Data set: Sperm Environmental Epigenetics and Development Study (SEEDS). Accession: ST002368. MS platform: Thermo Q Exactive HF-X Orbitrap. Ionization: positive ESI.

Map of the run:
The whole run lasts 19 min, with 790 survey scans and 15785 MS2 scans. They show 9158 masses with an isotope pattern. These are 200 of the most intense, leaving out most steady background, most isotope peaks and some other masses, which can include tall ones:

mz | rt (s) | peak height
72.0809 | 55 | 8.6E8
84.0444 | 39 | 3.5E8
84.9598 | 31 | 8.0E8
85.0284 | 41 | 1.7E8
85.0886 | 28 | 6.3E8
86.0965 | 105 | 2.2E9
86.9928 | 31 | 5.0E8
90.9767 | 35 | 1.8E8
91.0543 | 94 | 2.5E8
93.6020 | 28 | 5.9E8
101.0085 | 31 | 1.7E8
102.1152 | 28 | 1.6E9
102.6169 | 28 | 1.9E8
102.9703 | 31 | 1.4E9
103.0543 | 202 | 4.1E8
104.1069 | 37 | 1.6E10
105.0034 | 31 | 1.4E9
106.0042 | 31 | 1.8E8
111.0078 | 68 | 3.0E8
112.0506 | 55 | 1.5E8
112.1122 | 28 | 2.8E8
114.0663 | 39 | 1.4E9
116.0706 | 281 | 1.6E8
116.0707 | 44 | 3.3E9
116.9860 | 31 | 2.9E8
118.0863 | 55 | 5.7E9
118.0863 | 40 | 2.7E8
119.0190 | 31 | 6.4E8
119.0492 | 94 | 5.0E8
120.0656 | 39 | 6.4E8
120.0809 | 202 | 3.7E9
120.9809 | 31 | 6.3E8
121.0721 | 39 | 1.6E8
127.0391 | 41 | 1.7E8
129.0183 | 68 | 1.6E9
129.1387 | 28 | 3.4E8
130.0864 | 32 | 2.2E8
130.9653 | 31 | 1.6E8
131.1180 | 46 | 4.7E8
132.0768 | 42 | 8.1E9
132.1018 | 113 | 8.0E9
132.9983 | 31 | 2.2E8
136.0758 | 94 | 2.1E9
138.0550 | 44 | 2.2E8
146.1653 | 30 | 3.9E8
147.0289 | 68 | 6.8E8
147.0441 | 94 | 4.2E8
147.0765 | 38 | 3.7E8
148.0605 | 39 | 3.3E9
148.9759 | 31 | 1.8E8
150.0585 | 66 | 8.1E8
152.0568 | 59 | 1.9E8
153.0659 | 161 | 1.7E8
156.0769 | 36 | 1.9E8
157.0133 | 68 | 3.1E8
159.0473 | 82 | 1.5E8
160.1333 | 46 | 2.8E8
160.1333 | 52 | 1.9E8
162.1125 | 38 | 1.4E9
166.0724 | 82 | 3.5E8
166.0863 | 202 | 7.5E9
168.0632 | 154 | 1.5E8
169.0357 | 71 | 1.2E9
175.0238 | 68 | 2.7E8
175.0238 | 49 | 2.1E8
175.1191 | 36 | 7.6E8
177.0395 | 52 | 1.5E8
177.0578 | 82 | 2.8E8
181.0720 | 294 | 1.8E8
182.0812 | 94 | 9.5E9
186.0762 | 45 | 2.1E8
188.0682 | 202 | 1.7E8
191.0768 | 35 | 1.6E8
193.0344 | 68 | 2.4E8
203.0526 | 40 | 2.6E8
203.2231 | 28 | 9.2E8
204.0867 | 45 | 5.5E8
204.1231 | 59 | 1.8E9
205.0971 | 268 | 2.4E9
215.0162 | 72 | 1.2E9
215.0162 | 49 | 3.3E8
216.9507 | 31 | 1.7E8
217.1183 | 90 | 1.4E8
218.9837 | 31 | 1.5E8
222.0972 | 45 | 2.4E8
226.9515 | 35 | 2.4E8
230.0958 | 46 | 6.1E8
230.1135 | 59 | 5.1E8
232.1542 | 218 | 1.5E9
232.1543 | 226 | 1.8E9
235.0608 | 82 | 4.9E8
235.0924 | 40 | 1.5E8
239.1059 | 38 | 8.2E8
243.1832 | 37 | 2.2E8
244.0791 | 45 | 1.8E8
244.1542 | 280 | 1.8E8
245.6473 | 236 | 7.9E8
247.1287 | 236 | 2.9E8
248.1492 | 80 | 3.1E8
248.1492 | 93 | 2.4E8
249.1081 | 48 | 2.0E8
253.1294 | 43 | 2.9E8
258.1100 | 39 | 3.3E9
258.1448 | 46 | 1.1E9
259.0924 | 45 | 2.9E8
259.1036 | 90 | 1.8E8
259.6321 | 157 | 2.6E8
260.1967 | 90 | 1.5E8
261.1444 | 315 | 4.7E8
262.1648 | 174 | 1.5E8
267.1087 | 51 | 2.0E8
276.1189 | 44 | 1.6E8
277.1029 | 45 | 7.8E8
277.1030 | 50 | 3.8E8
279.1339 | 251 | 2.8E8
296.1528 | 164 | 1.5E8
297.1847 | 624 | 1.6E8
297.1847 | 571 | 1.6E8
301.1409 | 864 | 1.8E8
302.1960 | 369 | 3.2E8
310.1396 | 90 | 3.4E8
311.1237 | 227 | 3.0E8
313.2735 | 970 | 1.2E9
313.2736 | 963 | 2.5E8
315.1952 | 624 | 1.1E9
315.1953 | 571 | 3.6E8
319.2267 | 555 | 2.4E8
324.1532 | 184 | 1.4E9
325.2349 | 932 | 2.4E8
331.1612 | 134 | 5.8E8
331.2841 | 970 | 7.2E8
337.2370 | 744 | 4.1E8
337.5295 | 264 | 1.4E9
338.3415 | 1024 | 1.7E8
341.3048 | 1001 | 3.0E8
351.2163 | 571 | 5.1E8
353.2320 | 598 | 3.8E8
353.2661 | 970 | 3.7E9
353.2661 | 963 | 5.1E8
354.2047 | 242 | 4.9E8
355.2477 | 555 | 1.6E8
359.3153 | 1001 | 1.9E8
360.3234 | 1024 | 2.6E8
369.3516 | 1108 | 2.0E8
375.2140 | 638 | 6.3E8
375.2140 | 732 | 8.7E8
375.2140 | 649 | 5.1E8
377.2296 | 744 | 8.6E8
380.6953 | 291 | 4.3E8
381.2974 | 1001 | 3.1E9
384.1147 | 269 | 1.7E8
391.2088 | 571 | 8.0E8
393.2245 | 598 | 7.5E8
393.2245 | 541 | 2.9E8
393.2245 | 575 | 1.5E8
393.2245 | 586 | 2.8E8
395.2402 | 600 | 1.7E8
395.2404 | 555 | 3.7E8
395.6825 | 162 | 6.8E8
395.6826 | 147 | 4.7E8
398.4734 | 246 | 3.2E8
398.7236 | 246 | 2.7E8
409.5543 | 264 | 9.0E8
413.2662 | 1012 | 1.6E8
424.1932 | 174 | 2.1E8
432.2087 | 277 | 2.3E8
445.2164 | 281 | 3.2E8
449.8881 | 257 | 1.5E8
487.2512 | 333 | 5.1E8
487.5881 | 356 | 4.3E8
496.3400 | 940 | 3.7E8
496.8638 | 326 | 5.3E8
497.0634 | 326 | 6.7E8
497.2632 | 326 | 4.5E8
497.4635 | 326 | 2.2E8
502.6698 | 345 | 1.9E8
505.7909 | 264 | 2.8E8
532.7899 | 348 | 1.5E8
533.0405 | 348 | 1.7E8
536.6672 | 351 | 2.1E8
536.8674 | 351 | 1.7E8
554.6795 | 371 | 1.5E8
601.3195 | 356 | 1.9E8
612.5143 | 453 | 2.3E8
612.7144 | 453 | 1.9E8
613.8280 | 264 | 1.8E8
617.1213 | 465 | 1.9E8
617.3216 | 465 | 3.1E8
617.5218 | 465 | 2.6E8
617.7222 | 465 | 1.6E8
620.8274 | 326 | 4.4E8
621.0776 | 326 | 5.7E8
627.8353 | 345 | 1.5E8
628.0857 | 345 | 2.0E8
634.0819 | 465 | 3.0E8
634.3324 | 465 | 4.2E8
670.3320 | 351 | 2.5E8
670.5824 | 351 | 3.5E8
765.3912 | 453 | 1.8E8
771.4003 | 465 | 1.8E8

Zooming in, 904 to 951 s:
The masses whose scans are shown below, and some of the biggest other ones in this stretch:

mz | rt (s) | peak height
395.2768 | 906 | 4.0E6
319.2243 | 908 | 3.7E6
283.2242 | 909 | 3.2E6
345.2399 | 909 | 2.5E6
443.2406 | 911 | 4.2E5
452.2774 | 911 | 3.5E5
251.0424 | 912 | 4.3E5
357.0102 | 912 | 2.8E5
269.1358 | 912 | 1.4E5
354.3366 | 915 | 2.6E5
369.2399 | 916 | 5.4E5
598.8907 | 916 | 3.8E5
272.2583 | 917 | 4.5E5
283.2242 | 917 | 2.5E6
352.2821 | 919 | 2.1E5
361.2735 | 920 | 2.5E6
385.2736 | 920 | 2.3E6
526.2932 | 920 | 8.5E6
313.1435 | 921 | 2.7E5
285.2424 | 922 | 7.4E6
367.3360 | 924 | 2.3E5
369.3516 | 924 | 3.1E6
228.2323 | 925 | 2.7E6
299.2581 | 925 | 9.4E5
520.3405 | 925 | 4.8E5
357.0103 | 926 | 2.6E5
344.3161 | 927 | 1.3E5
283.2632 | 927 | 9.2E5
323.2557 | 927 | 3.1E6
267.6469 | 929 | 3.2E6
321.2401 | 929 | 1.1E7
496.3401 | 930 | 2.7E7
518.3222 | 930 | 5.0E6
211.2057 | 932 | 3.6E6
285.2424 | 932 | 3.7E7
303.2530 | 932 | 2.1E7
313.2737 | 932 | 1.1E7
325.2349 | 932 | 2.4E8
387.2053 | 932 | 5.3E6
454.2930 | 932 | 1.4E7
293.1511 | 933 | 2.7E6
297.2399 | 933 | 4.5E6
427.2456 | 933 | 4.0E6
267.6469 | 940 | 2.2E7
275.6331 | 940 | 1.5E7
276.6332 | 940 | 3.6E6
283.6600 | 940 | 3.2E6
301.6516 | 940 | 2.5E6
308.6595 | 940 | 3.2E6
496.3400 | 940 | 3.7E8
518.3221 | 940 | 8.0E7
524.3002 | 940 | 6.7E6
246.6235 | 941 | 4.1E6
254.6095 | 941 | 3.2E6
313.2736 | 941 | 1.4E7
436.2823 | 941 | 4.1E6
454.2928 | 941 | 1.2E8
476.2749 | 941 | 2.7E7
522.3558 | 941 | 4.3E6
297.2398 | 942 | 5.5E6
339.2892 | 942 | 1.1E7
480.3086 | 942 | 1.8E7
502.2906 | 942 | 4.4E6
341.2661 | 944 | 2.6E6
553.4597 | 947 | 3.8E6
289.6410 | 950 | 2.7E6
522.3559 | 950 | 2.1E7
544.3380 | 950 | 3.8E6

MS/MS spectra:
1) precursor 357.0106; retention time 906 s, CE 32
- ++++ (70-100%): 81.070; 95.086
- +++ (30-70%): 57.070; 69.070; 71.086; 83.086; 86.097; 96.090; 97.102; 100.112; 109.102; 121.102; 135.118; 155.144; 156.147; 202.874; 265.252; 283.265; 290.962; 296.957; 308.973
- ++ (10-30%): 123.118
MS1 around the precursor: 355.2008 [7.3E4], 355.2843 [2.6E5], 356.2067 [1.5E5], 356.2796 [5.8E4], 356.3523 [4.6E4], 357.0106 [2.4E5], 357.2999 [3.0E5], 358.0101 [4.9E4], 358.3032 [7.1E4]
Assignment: Reads as inorganic or metal-containing ion. A better scan would help confirm this. (p = 0.78) The spectrum may be mixed.

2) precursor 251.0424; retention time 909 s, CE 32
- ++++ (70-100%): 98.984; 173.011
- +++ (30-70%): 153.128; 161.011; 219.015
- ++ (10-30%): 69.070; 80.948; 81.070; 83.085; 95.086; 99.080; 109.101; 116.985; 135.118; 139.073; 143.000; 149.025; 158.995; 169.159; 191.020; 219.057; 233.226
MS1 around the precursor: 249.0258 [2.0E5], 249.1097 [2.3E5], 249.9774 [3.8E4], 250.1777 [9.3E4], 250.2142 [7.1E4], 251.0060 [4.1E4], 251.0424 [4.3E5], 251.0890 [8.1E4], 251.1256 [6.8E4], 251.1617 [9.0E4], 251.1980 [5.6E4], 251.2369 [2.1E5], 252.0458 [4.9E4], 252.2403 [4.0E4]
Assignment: Mass differences fit CH4O to 219.015. Low-mass fragments fit 99.080 C6H11O+, 69.070 C5H9+. The spectrum may be mixed.

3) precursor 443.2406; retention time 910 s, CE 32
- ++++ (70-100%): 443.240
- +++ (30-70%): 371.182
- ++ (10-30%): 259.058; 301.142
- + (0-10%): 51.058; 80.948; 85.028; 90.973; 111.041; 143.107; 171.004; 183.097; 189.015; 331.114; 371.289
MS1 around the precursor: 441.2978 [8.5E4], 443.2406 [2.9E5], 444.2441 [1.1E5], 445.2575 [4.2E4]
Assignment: Likely formula C24H36O6 ([M+Na]+, ion C24H36NaO6+). (p = 0.94).
Assigned peaks: 443.240: C24H36NaO6+ (precursor) | 371.182: C20H28NaO5+ loss of C4H8O | 331.114: C16H20NaO6+ loss of C8H16 | 301.142: C16H22NaO4+ loss of C8H14O2 | 259.058: C12H12NaO5+ loss of C12H24O | 189.015: C8H6NaO4+

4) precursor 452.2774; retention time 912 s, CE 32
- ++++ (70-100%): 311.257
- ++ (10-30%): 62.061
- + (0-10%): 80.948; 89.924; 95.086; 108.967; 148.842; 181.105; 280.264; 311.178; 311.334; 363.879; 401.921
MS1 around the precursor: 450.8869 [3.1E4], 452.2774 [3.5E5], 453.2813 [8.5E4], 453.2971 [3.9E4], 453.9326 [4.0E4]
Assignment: Fragments are those of a lysophosphatidylethanolamine. Mass fits LPE 16:1, C21H42NO7P, as [M+H]+. Double-bond position and branching are not determined.
Assigned peaks: 280.264: C18H34NO+ loss of C3H9O6P | 95.086: C7H11+ | 62.061: C2H8NO+

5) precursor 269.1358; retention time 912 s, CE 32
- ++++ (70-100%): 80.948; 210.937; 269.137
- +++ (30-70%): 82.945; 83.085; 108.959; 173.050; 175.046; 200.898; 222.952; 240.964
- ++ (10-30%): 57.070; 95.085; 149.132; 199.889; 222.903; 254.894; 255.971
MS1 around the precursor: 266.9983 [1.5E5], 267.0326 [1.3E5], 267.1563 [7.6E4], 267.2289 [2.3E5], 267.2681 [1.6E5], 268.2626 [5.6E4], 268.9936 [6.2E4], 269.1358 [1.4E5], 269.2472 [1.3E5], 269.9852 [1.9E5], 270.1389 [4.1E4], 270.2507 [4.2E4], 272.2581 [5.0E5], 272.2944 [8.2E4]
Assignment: Ion formula probably C12H22NaO5+. The call may need more than this one scan. Some main peaks are unassigned, so the spectrum may be mixed. The spectrum may be mixed.

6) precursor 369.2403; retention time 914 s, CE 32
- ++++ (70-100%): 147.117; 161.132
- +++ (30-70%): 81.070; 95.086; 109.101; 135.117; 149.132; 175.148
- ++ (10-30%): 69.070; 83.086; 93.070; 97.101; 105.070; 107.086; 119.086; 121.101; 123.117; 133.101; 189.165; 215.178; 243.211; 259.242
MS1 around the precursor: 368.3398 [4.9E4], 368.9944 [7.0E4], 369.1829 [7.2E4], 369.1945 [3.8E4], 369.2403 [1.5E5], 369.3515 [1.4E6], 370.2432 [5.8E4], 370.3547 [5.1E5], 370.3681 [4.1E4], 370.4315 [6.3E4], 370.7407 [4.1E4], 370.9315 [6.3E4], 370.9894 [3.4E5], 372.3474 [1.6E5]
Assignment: Likely formula C22H34O3 ([M+Na]+, ion C22H34NaO3+). (p = 0.94).
Assigned peaks: 259.242: C19H31+ loss of C3H3NaO3 | 243.211: C18H27+ loss of C4H7NaO3 | 189.165: C14H21+ loss of C8H13NaO3 | 175.148: C13H19+ loss of C9H15NaO3 | 161.132: C12H17+ | 149.132: C11H17+ | 147.117: C11H15+ | 135.117: C10H15+ | 133.101: C10H13+ | 123.117: C9H15+ | 121.101: C9H13+ | 119.086: C9H11+ | 109.101: C8H13+ | 107.086: C8H11+ | 105.070: C8H9+ | 97.101: C7H13+ | 95.086: C7H11+ | 93.070: C7H9+ | 83.086: C6H11+ | 81.070: C6H9+ | 69.070: C5H9+
Chance of each structure for C22H34O3 [M+Na]+: 3Beta-Hydroxy-23,24-Bisnorchol-5-Enic Acid, CC(C(=O)O)C1CCC2C3CC=C4CC(O)CCC4(C)C3CCC12C 12% | Androstanolone propionate, CCC(=O)OC1CCC2C3CCC4CC(=O)CCC4(C)C3CCC12C 7% | COC(=O)CC1CCC2C3CC=C4CC(O)CCC4(C)C3CCC12C 5% | not listed 76%

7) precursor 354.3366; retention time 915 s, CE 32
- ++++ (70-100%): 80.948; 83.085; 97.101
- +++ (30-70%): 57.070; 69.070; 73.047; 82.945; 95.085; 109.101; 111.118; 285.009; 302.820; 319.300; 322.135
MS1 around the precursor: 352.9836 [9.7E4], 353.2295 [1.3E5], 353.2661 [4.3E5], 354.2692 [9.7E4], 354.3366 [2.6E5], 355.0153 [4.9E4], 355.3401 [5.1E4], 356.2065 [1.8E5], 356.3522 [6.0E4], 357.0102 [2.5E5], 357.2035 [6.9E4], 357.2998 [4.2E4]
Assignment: Ion formula C22H44NO2+; adduct and structure open. (p = 0.99).
Assigned peaks: 319.300: C22H39O+ loss of H2O + NH3 | 111.118: C8H15+ | 109.101: C8H13+ | 97.101: C7H13+ | 95.085: C7H11+ | 83.085: C6H11+ | 69.070: C5H9+ | 57.070: C4H9+
Chance of each structure for C22H40O2 [M+NH4]+: [(E)-nonadec-8-enyl] prop-2-enoate, C=CC(=O)OCCCCCCCC=CCCCCCCCCCC 21% | not listed 79%

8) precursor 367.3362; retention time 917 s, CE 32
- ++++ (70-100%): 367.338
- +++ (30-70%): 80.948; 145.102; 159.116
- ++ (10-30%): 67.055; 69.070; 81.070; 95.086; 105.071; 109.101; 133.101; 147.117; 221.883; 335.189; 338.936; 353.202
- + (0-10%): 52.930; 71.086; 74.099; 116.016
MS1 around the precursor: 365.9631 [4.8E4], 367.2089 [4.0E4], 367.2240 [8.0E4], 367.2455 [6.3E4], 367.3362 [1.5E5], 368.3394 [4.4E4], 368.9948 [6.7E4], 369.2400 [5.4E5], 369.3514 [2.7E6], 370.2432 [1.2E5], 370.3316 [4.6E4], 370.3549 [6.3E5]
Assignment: Ion formula C27H43+; adduct and structure open. (p = 0.94). Likely class: Steroids and steroid derivatives.
Assigned peaks: 367.338: C27H43+ (precursor) | 159.116: C12H15+ | 147.117: C11H15+ | 145.102: C11H13+ | 133.101: C10H13+ | 109.101: C8H13+ | 105.071: C8H9+ | 95.086: C7H11+ | 81.070: C6H9+ | 71.086: C5H11+ | 69.070: C5H9+ | 67.055: C5H7+
Chance of each structure for C27H46O2 [M+H-2H2O]+: 4beta-hydroxy-cholesterol (LMST01010014), CC(C)CCCC(C)C1CCC2C3CC=C4C(O)C(O)CCC4(C)C3CCC12C 24% | 25-Hydroxycholesterol, CC(CCCC(C)(C)O)C1CCC2C3CC=C4CC(O)CCC4(C)C3CCC12C 12% | 7alpha-Hydroxycholesterol, CC(C)CCCC(C)C1CCC2C3C(O)C=C4CC(O)CCC4(C)C3CCC12C 11% | cholest-5-ene-3beta,24-diol, CC(C)C(O)CCC(C)C1CCC2C3CC=C4CC(O)CCC4(C)C3CCC12C 9% | 20S-Hydroxycholesterol, CC(C)CCCC(C)(O)C1CCC2C3CC=C4CC(O)CCC4(C)C3CCC21C 6% | not listed 38%

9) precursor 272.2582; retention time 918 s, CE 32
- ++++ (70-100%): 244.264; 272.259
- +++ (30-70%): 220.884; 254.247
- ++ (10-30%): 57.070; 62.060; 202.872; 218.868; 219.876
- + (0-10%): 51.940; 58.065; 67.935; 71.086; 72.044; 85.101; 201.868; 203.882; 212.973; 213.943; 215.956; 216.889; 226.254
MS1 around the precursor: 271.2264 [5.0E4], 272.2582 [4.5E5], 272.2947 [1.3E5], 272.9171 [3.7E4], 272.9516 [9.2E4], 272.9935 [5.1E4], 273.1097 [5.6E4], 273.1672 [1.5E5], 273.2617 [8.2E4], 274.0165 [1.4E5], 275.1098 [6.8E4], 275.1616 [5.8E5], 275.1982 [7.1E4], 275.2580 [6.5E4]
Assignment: Ion formula C16H34NO2+; adduct and structure open. (p = 0.95).
Assigned peaks: 272.259: C16H34NO2+ (precursor) | 254.247: C16H32NO+ loss of H2O | 244.264: C15H34NO+ loss of CO | 226.254: C15H32N+ loss of CH2O2 | 85.101: C6H13+ loss of C10H21NO2 | 72.044: C3H6NO+ | 71.086: C5H11+ | 62.060: C2H8NO+ | 57.070: C4H9+

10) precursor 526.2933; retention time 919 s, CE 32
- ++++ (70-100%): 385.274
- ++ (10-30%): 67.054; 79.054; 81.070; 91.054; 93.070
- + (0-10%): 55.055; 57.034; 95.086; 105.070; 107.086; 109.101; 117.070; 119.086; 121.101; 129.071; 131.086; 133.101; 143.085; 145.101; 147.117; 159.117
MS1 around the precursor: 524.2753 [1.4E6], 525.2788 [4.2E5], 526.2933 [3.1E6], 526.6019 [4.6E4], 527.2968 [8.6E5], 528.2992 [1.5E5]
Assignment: LPE 22:6, C27H44NO7P, [M+H]+; lysophosphatidylethanolamine by its class-specific fragments.
Assigned peaks: 385.274: C25H37O3+ loss of C2H8NO4P | 145.101: C11H13+ | 133.101: C10H13+ | 131.086: C10H11+ | 121.101: C9H13+ | 119.086: C9H11+ | 117.070: C9H9+ | 107.086: C8H11+ | 105.070: C8H9+ | 95.086: C7H11+ | 93.070: C7H9+ | 91.054: C7H7+ | 81.070: C6H9+ | 79.054: C6H7+ | 67.054: C5H7+

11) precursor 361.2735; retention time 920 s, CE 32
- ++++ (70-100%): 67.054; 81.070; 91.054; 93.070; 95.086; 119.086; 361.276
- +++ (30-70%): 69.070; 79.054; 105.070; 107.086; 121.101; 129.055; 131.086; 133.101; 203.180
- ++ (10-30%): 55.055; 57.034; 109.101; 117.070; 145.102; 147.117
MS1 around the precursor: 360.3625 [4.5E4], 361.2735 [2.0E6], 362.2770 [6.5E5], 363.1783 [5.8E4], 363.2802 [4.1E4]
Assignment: Ion formula C23H37O3+; adduct and structure open. (p = 1.00).
Assigned peaks: 361.276: C23H37O3+ (precursor) | 203.180: C15H23+ loss of C8H14O3 | 147.117: C11H15+ | 145.102: C11H13+ | 133.101: C10H13+ | 131.086: C10H11+ | 129.055: C6H9O3+ | 121.101: C9H13+ | 119.086: C9H11+ | 117.070: C9H9+ | 109.101: C8H13+ | 107.086: C8H11+ | 105.070: C8H9+ | 95.086: C7H11+ | 93.070: C7H9+ | 91.054: C7H7+ | 81.070: C6H9+ | 79.054: C6H7+ | 69.070: C5H9+ | 67.054: C5H7+ | 57.034: C3H5O+ | 55.055: C4H7+

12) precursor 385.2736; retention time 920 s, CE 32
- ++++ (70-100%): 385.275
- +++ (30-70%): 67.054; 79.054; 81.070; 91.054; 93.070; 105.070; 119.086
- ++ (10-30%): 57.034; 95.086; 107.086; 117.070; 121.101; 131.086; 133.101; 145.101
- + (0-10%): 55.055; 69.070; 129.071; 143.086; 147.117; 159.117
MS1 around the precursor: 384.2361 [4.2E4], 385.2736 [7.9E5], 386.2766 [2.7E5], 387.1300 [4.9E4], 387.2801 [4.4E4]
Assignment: Comes out with scan 10, which has this ion among its fragments, so it may be a piece broken off in the ion source. From this scan alone: Ion formula C25H37O3+; adduct and structure open. (p = 0.99).
Assigned peaks: 385.275: C25H37O3+ (precursor) | 159.117: C12H15+ | 147.117: C11H15+ | 145.101: C11H13+ | 143.086: C11H11+ | 133.101: C10H13+ | 131.086: C10H11+ | 129.071: C10H9+ | 121.101: C9H13+ | 119.086: C9H11+ | 117.070: C9H9+ | 107.086: C8H11+ | 105.070: C8H9+ | 95.086: C7H11+ | 93.070: C7H9+ | 91.054: C7H7+ | 81.070: C6H9+ | 79.054: C6H7+ | 69.070: C5H9+ | 67.054: C5H7+ | 57.034: C3H5O+ | 55.055: C4H7+

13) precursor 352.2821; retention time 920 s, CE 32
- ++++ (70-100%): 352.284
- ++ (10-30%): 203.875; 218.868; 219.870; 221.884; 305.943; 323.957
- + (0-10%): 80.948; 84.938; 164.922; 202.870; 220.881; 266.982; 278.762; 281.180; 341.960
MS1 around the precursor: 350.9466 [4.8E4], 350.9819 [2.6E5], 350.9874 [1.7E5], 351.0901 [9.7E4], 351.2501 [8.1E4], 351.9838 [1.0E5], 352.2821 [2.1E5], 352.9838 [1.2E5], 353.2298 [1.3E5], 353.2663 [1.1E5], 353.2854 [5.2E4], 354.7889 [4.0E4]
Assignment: Ion formula C19H39NNaO3+; adduct and structure open. Another ion of the same compound would help confirm this. The spectrum may be mixed.

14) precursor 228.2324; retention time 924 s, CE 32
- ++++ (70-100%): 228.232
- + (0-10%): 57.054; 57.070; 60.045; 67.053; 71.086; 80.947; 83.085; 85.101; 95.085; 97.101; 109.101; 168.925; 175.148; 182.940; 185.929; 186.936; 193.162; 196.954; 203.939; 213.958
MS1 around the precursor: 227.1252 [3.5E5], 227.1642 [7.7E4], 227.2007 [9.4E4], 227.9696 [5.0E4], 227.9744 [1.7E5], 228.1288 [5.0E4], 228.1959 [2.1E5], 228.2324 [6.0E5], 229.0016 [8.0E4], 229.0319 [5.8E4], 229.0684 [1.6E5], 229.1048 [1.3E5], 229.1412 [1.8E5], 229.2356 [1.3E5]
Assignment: Likely formula C14H29NO ([M+H]+, ion C14H30NO+). (p = 0.97).
Assigned peaks: 228.232: C14H30NO+ (precursor) | 109.101: C8H13+ | 97.101: C7H13+ loss of C7H17NO | 95.085: C7H11+ | 85.101: C6H13+ loss of C8H17NO | 83.085: C6H11+ loss of C8H19NO | 71.086: C5H11+ loss of C9H19NO | 67.053: C5H7+ | 60.045: C2H6NO+ loss of C12H24 | 57.070: C4H9+ loss of C10H21NO
Chance of each structure for C14H29NO [M+H]+: N-dodecylacetamide, CCCCCCCCCCCCNC(C)=O 33% | not listed 67%

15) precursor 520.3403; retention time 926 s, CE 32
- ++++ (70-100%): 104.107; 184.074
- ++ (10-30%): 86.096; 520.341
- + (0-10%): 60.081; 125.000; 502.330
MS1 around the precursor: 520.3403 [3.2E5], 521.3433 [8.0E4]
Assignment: Level 3: LPC 18:2 | C26H50NO7P | [M+H]+.
Assigned peaks: 520.341: C26H51NO7P+ (precursor) | 502.330: C26H49NO6P+ loss of H2O | 184.074: C5H15NO4P+ | 125.000: C2H6O4P+ | 104.107: C5H14NO+ | 86.096: C5H12N+

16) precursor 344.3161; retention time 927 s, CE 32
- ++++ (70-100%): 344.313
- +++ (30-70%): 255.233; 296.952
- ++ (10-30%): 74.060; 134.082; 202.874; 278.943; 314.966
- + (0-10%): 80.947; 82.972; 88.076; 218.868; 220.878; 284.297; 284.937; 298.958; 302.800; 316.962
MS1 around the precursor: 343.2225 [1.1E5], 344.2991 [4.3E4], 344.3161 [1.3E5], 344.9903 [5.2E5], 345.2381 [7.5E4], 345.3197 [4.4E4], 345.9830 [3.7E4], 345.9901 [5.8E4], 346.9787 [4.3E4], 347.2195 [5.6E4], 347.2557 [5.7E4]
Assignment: Low-mass fragments fit 134.082 C5H12NO3+, 88.076 C4H10NO+, 74.060 C3H8NO+. The spectrum may be mixed.

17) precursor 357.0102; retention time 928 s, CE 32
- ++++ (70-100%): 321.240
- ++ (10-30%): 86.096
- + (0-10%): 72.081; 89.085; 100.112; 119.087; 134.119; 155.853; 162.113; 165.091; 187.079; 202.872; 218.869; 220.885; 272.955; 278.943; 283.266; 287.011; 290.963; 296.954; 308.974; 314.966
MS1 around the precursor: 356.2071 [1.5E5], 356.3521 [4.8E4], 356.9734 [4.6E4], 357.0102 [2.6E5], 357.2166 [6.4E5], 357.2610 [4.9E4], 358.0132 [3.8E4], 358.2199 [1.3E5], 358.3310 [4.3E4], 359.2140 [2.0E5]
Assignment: Reads as inorganic or metal-containing ion. A better scan would help confirm this. (p = 0.78) The spectrum may be mixed.

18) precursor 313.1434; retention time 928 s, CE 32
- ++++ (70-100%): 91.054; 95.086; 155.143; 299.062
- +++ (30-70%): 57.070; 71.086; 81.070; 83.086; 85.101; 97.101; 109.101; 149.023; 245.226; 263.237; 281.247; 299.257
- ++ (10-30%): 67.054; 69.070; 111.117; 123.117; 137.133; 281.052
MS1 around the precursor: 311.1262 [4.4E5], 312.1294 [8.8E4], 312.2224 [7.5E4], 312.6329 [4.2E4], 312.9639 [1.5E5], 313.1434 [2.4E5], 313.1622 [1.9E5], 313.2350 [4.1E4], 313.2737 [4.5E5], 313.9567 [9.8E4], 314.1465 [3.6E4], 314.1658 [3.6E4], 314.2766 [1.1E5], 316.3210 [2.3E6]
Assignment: Low-mass fragments fit 155.143 C10H19O+, 123.117 C9H15+, 111.117 C8H15+, 109.101 C8H13+, 97.101 C7H13+, 95.086 C7H11+, 91.054 C7H7+, 85.101 C6H13+, 83.086 C6H11+, 81.070 C6H9+, 71.086 C5H11+, 69.070 C5H9+, 67.054 C5H7+, 57.070 C4H9+. Possible markers: 91.054 (benzyl or tropylium). The spectrum may be mixed.

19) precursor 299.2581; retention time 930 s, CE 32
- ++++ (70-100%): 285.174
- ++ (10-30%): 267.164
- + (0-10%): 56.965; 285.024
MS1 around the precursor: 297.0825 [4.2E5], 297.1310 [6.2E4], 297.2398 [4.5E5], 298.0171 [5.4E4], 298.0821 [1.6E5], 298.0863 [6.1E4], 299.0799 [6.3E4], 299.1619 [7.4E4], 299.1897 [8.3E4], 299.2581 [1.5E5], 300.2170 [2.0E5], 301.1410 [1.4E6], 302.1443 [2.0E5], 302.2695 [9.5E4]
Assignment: Ion formula C18H35O3+; adduct and structure open. A better scan would help confirm this. Some main peaks are unassigned, so the spectrum may be mixed. The spectrum may be mixed.

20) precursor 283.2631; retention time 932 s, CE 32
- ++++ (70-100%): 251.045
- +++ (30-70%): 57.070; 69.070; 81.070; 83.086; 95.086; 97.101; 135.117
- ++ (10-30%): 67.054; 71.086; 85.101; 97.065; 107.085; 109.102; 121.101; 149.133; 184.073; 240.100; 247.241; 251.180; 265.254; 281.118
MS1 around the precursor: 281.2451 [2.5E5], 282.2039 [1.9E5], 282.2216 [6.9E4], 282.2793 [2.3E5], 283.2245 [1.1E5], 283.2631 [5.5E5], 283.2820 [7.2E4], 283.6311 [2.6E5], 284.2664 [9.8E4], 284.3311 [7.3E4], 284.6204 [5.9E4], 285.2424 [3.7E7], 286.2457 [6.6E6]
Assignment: Ion formula C18H35O2+; adduct and structure open. (p = 1.00). Likely class: Fatty Acyls.
Assigned peaks: 247.241: C18H31+ loss of 2 H2O | 149.133: C11H17+ | 135.117: C10H15+ | 121.101: C9H13+ | 109.102: C8H13+ loss of C10H22O2 | 107.085: C8H11+ | 97.101: C7H13+ loss of C11H22O2 | 97.065: C6H9O+ loss of C12H26O | 95.086: C7H11+ loss of C11H24O2 | 85.101: C6H13+ loss of C12H22O2 | 83.086: C6H11+ | 81.070: C6H9+ | 71.086: C5H11+ | 69.070: C5H9+ | 67.054: C5H7+ | 57.070: C4H9+

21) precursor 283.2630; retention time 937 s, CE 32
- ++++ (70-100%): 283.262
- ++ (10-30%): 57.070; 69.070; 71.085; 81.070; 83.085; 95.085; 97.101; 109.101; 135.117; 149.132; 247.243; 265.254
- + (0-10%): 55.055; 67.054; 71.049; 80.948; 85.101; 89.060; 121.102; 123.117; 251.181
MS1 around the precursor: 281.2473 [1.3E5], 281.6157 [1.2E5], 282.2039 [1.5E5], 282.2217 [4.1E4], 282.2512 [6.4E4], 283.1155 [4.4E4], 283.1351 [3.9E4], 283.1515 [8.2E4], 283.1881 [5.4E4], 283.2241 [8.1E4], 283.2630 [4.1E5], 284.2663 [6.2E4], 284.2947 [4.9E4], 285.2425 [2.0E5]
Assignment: Ion formula C18H35O2+; adduct and structure open. (p = 1.00).
Assigned peaks: 283.262: C18H35O2+ (precursor) | 247.243: C18H31+ loss of 2 H2O | 149.132: C11H17+ | 135.117: C10H15+ | 123.117: C9H15+ loss of C9H20O2 | 109.101: C8H13+ loss of C10H22O2 | 97.101: C7H13+ loss of C11H22O2 | 95.085: C7H11+ loss of C11H24O2 | 85.101: C6H13+ loss of C12H22O2 | 83.085: C6H11+ | 81.070: C6H9+ | 71.085: C5H11+ | 71.049: C4H7O+ | 69.070: C5H9+ | 67.054: C5H7+ | 57.070: C4H9+ | 55.055: C4H7+

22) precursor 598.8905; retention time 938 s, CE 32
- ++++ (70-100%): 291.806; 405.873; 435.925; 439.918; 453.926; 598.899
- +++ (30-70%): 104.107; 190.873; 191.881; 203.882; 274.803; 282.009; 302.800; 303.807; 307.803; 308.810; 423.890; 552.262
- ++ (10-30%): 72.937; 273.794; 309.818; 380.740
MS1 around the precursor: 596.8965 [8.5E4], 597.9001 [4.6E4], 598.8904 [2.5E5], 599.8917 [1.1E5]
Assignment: Reads as inorganic or metal-containing ion. (p = 0.80)

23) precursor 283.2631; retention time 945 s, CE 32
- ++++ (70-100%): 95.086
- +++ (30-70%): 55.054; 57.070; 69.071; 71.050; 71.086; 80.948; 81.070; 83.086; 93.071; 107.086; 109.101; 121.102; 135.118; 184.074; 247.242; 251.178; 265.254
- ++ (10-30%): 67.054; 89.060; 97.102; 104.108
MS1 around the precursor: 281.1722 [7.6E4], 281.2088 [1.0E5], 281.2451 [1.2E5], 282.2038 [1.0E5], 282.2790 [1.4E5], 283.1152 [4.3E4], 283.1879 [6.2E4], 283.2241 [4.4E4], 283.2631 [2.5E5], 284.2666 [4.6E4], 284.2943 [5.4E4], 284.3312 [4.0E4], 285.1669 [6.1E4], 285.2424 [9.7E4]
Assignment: Mass differences fit 2 H2O to 247.242. Low-mass fragments fit 109.101 C8H13+, 95.086 C7H11+, 89.060 C4H9O2+, 83.086 C6H11+, 81.070 C6H9+, 71.086 C5H11+, 71.050 C4H7O+, 67.054 C5H7+, 57.070 C4H9+, 55.054 C4H7+. Possible markers: 89.060 (polyethylene glycol unit).

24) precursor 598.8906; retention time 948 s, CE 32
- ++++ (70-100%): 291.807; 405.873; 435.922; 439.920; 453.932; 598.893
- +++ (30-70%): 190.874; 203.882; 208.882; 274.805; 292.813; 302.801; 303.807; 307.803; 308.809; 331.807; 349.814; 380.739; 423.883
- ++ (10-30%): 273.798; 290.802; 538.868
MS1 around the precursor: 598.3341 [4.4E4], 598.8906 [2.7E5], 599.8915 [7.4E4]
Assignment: Reads as inorganic or metal-containing ion. (p = 0.80)

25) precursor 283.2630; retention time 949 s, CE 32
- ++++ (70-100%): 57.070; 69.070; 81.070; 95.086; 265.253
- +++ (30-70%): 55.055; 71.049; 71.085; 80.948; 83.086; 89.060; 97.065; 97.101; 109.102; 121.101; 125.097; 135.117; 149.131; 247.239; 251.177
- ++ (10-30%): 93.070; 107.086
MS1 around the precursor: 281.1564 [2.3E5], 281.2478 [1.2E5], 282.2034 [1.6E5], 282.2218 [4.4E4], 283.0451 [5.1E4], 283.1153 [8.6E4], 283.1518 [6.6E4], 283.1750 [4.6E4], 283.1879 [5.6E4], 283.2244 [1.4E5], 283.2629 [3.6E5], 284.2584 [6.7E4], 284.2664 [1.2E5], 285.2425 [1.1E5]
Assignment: Ion formula C18H35O2+; adduct and structure open. (p = 1.00).
Assigned peaks: 265.253: C18H33O+ loss of H2O | 135.117: C10H15+ | 125.097: C8H13O+ loss of C10H22O | 121.101: C9H13+ | 109.102: C8H13+ loss of C10H22O2 | 107.086: C8H11+ | 97.101: C7H13+ loss of C11H22O2 | 97.065: C6H9O+ loss of C12H26O | 95.086: C7H11+ loss of C11H24O2 | 93.070: C7H9+ | 83.086: C6H11+ | 81.070: C6H9+ | 71.085: C5H11+ | 71.049: C4H7O+ | 69.070: C5H9+ | 57.070: C4H9+ | 55.055: C4H7+

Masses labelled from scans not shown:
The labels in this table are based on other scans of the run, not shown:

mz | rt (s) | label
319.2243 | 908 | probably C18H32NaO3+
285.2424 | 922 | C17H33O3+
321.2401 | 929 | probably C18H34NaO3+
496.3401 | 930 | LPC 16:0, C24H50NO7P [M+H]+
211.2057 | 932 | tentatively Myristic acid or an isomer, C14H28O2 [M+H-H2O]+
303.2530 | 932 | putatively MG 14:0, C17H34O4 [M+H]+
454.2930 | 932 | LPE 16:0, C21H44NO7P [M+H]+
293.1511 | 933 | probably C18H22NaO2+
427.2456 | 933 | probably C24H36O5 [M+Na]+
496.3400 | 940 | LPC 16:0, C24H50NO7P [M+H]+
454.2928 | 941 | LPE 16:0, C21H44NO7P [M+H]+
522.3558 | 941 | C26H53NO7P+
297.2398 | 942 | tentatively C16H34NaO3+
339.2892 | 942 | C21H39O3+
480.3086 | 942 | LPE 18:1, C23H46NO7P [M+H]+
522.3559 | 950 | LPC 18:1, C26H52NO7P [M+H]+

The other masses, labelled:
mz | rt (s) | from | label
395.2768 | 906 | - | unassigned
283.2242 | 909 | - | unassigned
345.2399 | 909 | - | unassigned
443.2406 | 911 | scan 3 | probably C24H36O6 [M+Na]+
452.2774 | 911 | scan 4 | LPE 16:1, C21H42NO7P [M+H]+
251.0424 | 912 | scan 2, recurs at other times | unassigned (perhaps background, or a peak's tail)
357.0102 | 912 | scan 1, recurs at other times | probably an inorganic or metal-containing ion (perhaps background, or a peak's tail)
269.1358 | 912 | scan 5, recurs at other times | tentatively C12H22NaO5+ (the spectrum may be mixed) (perhaps background, or a peak's tail)
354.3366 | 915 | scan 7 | C22H44NO2+
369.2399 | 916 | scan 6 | probably C22H34O3 [M+Na]+
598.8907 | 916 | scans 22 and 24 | probably an inorganic or metal-containing ion
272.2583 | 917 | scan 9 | C16H34NO2+
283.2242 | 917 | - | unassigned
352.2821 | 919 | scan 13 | probably C19H39NNaO3+ (the spectrum may be mixed)
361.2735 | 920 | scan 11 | C23H37O3+
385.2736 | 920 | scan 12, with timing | C25H37O3+, probably an in-source fragment of the molecule that gives 526.2932 (LPE 22:6)
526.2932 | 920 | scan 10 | LPE 22:6, C27H44NO7P [M+H]+
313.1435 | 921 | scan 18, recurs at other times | unassigned (perhaps background, or a peak's tail)
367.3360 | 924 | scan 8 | C27H43+
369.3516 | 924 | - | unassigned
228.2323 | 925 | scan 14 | probably C14H29NO [M+H]+
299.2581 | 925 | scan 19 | probably C18H35O3+ (the spectrum may be mixed)
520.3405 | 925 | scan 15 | LPC 18:2, C26H50NO7P [M+H]+
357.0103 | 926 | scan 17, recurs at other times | probably an inorganic or metal-containing ion (perhaps background, or a peak's tail)
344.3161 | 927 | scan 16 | unassigned
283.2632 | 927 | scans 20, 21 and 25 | C18H35O2+
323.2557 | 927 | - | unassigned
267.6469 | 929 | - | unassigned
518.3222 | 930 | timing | probably [M+Na]+ of the molecule that gives 496.3401 (LPC 16:0)
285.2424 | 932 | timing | probably [M+H-H2O]+ of the molecule that gives 303.2530 (putatively MG 14:0)
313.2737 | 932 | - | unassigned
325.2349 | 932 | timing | probably [M+Na]+ of the molecule that gives 303.2530 (putatively MG 14:0)
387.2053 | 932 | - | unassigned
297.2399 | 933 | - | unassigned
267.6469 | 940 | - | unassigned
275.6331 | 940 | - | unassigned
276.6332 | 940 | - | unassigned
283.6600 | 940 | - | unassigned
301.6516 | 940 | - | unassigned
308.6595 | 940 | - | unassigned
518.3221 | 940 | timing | probably [M+Na]+ of the molecule that gives 496.3400 (LPC 16:0)
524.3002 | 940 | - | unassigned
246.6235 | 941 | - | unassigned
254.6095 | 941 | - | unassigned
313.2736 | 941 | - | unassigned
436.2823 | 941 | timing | probably [M+H-H2O]+ of the molecule that gives 454.2928 (LPE 16:0)
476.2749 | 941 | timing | probably [M+Na]+ of the molecule that gives 454.2928 (LPE 16:0)
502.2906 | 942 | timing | probably [M+Na]+ of the molecule that gives 480.3086 (LPE 18:1)
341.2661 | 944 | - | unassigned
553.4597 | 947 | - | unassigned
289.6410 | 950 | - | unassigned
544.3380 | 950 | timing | probably [M+Na]+ of the molecule that gives 522.3559 (LPC 18:1)

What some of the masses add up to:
- At 920 s, 2 masses probably come from one molecule, LPE 22:6 (C27H44NO7P): 526.2932 [M+H]+ and 385.2736 fragment.
- At 930 s, 2 masses probably come from one molecule, LPC 16:0 (C24H50NO7P): 496.3401 [M+H]+ and 518.3222 [M+Na]+.
- At 932 s, 3 masses probably come from one molecule, putatively MG 14:0 (C17H34O4): 303.2530 [M+H]+, 325.2349 [M+Na]+ and 285.2424 [M+H-H2O]+.
- At 940 s, 2 masses probably come from one molecule, LPC 16:0 (C24H50NO7P): 496.3400 [M+H]+ and 518.3221 [M+Na]+.
- At 941 s, 3 masses probably come from one molecule, LPE 16:0 (C21H44NO7P): 454.2928 [M+H]+, 476.2749 [M+Na]+ and 436.2823 [M+H-H2O]+.
- At 942 s, 2 masses probably come from one molecule, LPE 18:1 (C23H46NO7P): 480.3086 [M+H]+ and 502.2906 [M+Na]+.
- At 950 s, 2 masses probably come from one molecule, LPC 18:1 (C26H52NO7P): 522.3559 [M+H]+ and 544.3380 [M+Na]+.